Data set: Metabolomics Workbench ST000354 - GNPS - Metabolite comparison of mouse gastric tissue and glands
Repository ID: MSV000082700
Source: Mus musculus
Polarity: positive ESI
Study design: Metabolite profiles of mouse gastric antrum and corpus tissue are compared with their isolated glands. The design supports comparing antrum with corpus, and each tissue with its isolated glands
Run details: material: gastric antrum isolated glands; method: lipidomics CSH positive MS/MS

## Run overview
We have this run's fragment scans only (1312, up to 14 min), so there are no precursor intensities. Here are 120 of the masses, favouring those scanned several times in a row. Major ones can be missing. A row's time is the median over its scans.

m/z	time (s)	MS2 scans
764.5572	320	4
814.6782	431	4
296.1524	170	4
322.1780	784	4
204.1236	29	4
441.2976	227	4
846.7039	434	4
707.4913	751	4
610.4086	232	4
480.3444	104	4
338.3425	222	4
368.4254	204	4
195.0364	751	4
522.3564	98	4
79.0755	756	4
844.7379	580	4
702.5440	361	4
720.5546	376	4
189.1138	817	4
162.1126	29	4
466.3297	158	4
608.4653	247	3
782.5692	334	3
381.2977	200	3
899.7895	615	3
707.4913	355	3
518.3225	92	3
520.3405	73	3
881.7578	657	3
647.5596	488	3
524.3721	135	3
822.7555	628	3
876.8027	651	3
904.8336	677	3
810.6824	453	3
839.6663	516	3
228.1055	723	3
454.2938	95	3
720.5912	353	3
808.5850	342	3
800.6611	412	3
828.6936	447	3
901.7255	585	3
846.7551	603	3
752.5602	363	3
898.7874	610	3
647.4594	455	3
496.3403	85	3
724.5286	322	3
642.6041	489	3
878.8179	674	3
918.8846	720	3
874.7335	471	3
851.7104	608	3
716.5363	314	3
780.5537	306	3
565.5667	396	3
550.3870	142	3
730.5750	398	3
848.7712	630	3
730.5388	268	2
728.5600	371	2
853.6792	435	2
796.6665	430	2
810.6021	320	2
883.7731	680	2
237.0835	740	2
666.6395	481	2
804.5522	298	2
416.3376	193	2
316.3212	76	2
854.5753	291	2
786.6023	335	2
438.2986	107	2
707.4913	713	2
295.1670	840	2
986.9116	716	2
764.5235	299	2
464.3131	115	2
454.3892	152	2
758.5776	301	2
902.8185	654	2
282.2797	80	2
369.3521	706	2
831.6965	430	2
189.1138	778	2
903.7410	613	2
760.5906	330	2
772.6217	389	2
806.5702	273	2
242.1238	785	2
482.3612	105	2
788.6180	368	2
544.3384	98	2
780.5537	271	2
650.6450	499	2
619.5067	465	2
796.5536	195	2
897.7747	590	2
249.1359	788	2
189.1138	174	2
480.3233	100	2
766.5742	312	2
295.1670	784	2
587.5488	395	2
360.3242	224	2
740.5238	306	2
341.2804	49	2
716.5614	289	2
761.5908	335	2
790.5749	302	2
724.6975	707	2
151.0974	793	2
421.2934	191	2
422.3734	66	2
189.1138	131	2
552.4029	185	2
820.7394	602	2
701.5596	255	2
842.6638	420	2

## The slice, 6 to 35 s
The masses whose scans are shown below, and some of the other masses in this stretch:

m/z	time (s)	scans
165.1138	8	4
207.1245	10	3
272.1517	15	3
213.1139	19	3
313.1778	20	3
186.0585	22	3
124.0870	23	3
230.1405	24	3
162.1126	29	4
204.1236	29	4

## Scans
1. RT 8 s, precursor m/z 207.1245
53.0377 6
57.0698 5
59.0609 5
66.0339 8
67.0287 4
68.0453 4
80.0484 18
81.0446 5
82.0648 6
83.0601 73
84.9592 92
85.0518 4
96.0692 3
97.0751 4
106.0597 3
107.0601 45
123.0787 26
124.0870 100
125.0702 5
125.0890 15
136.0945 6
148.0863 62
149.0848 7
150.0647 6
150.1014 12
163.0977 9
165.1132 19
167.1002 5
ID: Composition C10H15N4O+; not identified further. Estimated probability 0.91.
Peaks: m/z 165.1132 C8H13N4+ (loss of C2H2O); m/z 163.0977 C8H11N4+ (loss of C2H4O); m/z 148.0863 C8H10N3+ (loss of C2H5NO); m/z 125.0702 C6H9N2O+ (loss of C4H6N2); m/z 124.0870 C6H10N3+ (loss of C4H5NO); m/z 123.0787 C6H9N3+•; m/z 107.0601 C6H7N2+ (loss of C4H8N2O); m/z 83.0601 C4H7N2+ (loss of C6H8N2O); m/z 82.0648 C5H8N+ (loss of C5H7N3O); m/z 81.0446 C4H5N2+ (loss of C6H10N2O); m/z 80.0484 C5H6N+ (loss of C5H9N3O); m/z 66.0339 C4H4N+ (loss of C6H11N3O); m/z 59.0609 C2H7N2+ (loss of C8H8N2O); m/z 57.0698 C4H9+ (loss of C6H6N4O); m/z 53.0377 C4H5+ (loss of C6H10N4O)

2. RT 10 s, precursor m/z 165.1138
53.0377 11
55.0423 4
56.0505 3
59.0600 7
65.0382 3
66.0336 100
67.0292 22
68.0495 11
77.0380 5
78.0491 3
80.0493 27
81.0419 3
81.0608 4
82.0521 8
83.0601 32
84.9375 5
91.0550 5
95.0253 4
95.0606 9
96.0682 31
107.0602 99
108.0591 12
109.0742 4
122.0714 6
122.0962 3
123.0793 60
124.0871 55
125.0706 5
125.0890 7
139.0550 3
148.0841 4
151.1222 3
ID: Composition C8H13N4+; not identified further. Estimated probability 1.00.
Peaks: m/z 124.0871 C6H10N3+ (loss of C2H3N); m/z 123.0793 C6H9N3+•; m/z 122.0714 C6H8N3+ (loss of C2H5N); m/z 107.0602 C6H7N2+ (loss of C2H6N2); m/z 95.0606 C5H7N2+ (loss of C3H6N2); m/z 83.0601 C4H7N2+ (loss of C4H6N2); m/z 80.0493 C5H6N+ (loss of C3H7N3); m/z 77.0380 C6H5+ (loss of C2H8N4); m/z 68.0495 C4H6N+ (loss of C4H7N3); m/z 67.0292 C3H3N2+ (loss of C5H10N2); m/z 66.0336 C4H4N+ (loss of C4H9N3); m/z 59.0600 C2H7N2+ (loss of C6H6N2); m/z 53.0377 C4H5+ (loss of C4H8N4)

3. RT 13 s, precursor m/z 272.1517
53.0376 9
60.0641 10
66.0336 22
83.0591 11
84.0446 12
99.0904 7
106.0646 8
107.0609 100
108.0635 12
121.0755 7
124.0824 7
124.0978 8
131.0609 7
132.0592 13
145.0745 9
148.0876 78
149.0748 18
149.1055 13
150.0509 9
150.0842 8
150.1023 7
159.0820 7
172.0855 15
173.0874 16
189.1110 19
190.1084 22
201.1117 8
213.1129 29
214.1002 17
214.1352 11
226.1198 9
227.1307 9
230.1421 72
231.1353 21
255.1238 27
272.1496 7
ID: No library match. Formula: undetermined. Mass differences fit NH3 to 255.1238. By mass alone: 150.1023 C8H12N3+, 121.0755 C7H9N2+, 107.0609 C6H7N2+, 106.0646 C7H8N+, 84.0446 C4H6NO+, 66.0336 C4H4N+.

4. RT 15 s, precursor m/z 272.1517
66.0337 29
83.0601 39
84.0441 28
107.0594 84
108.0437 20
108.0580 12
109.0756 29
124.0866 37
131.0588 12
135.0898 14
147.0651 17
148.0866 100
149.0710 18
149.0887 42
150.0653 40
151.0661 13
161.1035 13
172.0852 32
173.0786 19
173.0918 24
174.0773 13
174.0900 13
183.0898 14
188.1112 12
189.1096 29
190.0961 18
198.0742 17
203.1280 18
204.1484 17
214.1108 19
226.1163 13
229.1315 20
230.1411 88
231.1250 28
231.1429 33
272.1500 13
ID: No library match. Formula: undetermined. Mass differences fit C2H2O to 230.1411. By mass alone: 174.0773 C8H8N5+, 148.0866 C8H10N3+, 124.0866 C6H10N3+, 109.0756 C6H9N2+, 84.0441 C4H6NO+, 83.0601 C4H7N2+, 66.0337 C4H4N+. Commonly read as 84.0441 (glutamate or glutamine fragment), though other structures fit.

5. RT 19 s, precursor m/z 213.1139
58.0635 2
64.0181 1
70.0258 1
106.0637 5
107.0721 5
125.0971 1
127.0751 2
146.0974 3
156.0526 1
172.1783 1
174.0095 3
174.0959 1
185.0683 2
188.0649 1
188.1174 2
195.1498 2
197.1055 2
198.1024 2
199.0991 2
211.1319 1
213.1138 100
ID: Ion formula probably C12H13N4+. This scan alone may not settle the call.

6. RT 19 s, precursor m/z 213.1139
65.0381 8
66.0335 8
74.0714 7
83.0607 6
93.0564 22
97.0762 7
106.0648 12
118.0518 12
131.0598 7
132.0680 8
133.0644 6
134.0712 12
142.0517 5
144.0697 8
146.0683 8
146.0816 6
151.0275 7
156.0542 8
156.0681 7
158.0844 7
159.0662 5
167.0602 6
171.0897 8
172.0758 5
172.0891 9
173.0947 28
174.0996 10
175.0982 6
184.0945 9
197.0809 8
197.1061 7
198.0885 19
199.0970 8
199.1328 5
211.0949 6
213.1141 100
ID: Ion formula probably C12H13N4+. This scan alone may not settle the call. Estimated probability 0.70.
Peaks: m/z 213.1141 C12H13N4+ precursor; m/z 199.0970 C11H11N4+ (loss of CH2); m/z 173.0947 C10H11N3+•; m/z 167.0602 C11H7N2+ (loss of CH6N2); m/z 159.0662 C8H7N4+ (loss of C4H6); m/z 158.0844 C10H10N2+•; m/z 156.0681 C10H8N2+•; m/z 142.0517 C9H6N2+•; m/z 134.0712 C7H8N3+ (loss of C5H5N); m/z 132.0680 C8H8N2+•; m/z 131.0598 C8H7N2+ (loss of C4H6N2); m/z 118.0518 C7H6N2+•; m/z 106.0648 C7H8N+ (loss of C5H5N3); m/z 97.0762 C5H9N2+ (loss of C7H4N2); m/z 93.0564 C6H7N+•; m/z 83.0607 C4H7N2+ (loss of C8H6N2); m/z 66.0335 C4H4N+ (loss of C8H9N3); m/z 65.0381 C5H5+ (loss of C7H8N4)

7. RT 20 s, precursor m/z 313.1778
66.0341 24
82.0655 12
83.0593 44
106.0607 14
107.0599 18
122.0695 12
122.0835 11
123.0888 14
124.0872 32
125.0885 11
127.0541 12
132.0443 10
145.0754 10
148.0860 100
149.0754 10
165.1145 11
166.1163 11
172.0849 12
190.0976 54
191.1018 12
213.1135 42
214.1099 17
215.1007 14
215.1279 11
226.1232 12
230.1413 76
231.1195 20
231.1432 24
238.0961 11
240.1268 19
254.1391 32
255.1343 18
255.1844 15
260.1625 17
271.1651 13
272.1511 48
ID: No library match. Formula: undetermined. By mass alone: 127.0541 C10H7+, 124.0872 C6H10N3+, 107.0599 C6H7N2+, 82.0655 C5H8N+, 66.0341 C4H4N+.

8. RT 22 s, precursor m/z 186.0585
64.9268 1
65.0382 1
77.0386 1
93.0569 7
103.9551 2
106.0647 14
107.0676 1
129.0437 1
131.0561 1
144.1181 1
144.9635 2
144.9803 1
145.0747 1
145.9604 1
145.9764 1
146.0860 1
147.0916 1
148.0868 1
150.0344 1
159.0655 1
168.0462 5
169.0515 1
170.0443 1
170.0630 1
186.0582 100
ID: Likely formula C8H11NO2S ([M+H]+, ion C8H12NO2S+). Estimated probability 0.93. Likely class: Pyridines and derivatives. This scan alone may not settle the call.
Peaks: m/z 186.0582 C8H12NO2S+ precursor; m/z 106.0647 C7H8N+ (loss of CH4O2S); m/z 93.0569 C6H7N+•; m/z 77.0386 C6H5+ (loss of C2H7NO2S); m/z 65.0382 C5H5+ (loss of C3H7NO2S)

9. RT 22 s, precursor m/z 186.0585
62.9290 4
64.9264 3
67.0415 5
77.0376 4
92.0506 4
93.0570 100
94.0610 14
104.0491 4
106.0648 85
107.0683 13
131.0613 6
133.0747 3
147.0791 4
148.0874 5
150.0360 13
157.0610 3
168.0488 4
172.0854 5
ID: Ion formula probably C8H12NO2S+. The call may need more than this one scan. Estimated probability 0.76.
Peaks: m/z 106.0648 C7H8N+ (loss of CH4O2S); m/z 104.0491 C7H6N+; m/z 93.0570 C6H7N+•

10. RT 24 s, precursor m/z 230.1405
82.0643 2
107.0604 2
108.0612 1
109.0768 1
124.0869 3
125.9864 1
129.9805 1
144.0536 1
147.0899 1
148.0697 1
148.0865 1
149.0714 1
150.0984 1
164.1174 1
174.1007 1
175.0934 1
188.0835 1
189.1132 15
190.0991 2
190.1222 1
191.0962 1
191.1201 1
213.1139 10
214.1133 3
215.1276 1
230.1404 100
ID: Ion formula probably C12H16N5+. Estimated probability 0.78.
Peaks: m/z 230.1404 C12H16N5+ precursor; m/z 213.1139 C12H13N4+ (loss of NH3); m/z 189.1132 C10H13N4+ (loss of C2H3N); m/z 148.0865 C8H10N3+ (loss of C4H6N2); m/z 124.0869 C6H10N3+ (loss of C6H6N2); m/z 109.0768 C6H9N2+ (loss of C6H7N3); m/z 107.0604 C6H7N2+ (loss of C6H9N3); m/z 82.0643 C5H8N+ (loss of C7H8N4)

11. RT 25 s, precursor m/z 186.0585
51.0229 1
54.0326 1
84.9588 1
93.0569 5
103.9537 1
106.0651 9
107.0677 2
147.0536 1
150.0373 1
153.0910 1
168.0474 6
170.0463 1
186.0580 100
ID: Likely formula C8H11NO2S ([M+H]+, ion C8H12NO2S+). Estimated probability 0.93. Likely class: Pyridines and derivatives.
Peaks: m/z 186.0580 C8H12NO2S+ precursor; m/z 168.0474 C8H10NOS+ (loss of H2O); m/z 150.0373 C8H8NS+ (loss of 2 H2O); m/z 106.0651 C7H8N+ (loss of CH4O2S); m/z 93.0569 C6H7N+•; m/z 51.0229 C4H3+ (loss of C4H9NO2S)

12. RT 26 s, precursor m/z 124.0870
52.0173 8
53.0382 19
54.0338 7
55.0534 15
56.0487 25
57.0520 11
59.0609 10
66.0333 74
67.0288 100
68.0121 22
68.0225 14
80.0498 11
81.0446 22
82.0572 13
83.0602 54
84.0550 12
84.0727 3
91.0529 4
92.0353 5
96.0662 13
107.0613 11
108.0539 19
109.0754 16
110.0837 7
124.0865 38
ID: Composition C6H10N3+; not identified further. Estimated probability 1.00. Likely class: Diazines. May be an in-source fragment.
Peaks: m/z 124.0865 C6H10N3+ precursor; m/z 84.0550 C3H6N3+ (loss of C3H4); m/z 83.0602 C4H7N2+ (loss of C2H3N); m/z 81.0446 C4H5N2+ (loss of C2H5N); m/z 80.0498 C5H6N+ (loss of CH4N2); m/z 67.0288 C3H3N2+ (loss of C3H7N); m/z 66.0333 C4H4N+ (loss of C2H6N2); m/z 59.0609 C2H7N2+ (loss of C4H3N); m/z 56.0487 C3H6N+ (loss of C3H4N2); m/z 55.0534 C4H7+ (loss of C2H3N3); m/z 54.0338 C3H4N+ (loss of C3H6N2); m/z 53.0382 C4H5+ (loss of C2H5N3); m/z 52.0173 C3H2N+ (loss of C3H8N2)

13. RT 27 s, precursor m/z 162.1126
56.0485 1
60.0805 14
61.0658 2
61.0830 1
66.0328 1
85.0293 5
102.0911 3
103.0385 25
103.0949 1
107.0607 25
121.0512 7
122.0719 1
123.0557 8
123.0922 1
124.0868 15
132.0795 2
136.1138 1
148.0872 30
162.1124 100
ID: Composition C7H16NO3+; not identified further. This scan alone may not settle the call.

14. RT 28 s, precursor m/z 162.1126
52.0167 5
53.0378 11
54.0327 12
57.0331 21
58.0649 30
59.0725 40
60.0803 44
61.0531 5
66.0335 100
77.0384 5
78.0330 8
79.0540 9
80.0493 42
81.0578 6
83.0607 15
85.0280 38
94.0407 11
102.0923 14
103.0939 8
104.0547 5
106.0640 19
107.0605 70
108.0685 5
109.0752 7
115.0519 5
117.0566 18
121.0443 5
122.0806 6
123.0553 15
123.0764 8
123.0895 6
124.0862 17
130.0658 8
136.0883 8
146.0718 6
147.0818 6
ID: Composition C7H16NO3+; not identified further. Estimated probability 1.00.
Peaks: m/z 122.0806 C4H12NO3+ (loss of C3H4); m/z 94.0407 C6H6O+•; m/z 85.0280 C4H5O2+; m/z 80.0493 C5H6N+; m/z 79.0540 C6H7+; m/z 78.0330 C5H4N+; m/z 77.0384 C6H5+; m/z 66.0335 C4H4N+; m/z 60.0803 C3H10N+ (loss of C4H6O3); m/z 58.0649 C3H8N+ (loss of C4H8O3); m/z 57.0331 C3H5O+ (loss of C4H11NO2); m/z 53.0378 C4H5+

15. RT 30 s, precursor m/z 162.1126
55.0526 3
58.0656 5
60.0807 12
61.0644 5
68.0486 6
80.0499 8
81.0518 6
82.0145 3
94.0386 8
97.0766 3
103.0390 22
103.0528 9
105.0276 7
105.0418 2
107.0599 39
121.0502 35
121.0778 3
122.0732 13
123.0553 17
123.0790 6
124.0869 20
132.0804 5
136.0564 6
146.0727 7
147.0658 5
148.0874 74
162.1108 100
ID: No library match. Formula: undetermined. Mass differences fit C3H9N to 103.0390. By mass alone: 103.0390 C4H7O3+, 61.0644 C3H9O+, 60.0807 C3H10N+, 58.0656 C3H8N+.

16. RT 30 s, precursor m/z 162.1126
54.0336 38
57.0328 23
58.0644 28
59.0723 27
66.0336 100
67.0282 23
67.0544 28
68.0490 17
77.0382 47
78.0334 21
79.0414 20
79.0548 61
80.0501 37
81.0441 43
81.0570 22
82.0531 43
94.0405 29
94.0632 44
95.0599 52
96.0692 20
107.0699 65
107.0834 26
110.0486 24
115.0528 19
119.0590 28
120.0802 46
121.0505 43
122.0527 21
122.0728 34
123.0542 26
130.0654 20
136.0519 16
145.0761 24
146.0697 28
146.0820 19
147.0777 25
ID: Ion formula probably C7H16NO3+.

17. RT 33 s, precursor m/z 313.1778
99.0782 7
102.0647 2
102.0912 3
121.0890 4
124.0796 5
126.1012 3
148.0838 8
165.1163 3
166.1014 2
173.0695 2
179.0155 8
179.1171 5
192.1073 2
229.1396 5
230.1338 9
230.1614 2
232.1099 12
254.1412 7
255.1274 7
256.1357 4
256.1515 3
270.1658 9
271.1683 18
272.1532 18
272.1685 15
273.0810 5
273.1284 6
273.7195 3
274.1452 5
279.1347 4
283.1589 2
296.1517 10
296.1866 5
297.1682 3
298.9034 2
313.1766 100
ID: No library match. Formula: undetermined. Mass differences fit NH3 to 296.1517. By mass alone: 102.0912 C5H12NO+.

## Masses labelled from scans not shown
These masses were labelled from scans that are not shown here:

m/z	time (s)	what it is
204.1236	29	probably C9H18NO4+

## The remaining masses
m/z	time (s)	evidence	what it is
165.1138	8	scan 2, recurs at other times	C8H13N4+ (perhaps background, or a peak's tail)
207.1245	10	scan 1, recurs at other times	C10H15N4O+ (perhaps background, or a peak's tail)
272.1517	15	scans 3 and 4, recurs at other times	unlabelled (perhaps background, or a peak's tail)
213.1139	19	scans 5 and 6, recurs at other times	tentatively C12H13N4+ (perhaps background, or a peak's tail)
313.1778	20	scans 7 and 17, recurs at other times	unlabelled (perhaps background, or a peak's tail)
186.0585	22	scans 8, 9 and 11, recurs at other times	probably C8H11NO2S [M+H]+ (perhaps background, or a peak's tail)
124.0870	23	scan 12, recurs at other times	C6H10N3+ (perhaps background, or a peak's tail)
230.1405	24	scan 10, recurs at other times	tentatively C12H16N5+ (perhaps background, or a peak's tail)
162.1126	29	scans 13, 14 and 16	probably C7H16NO3+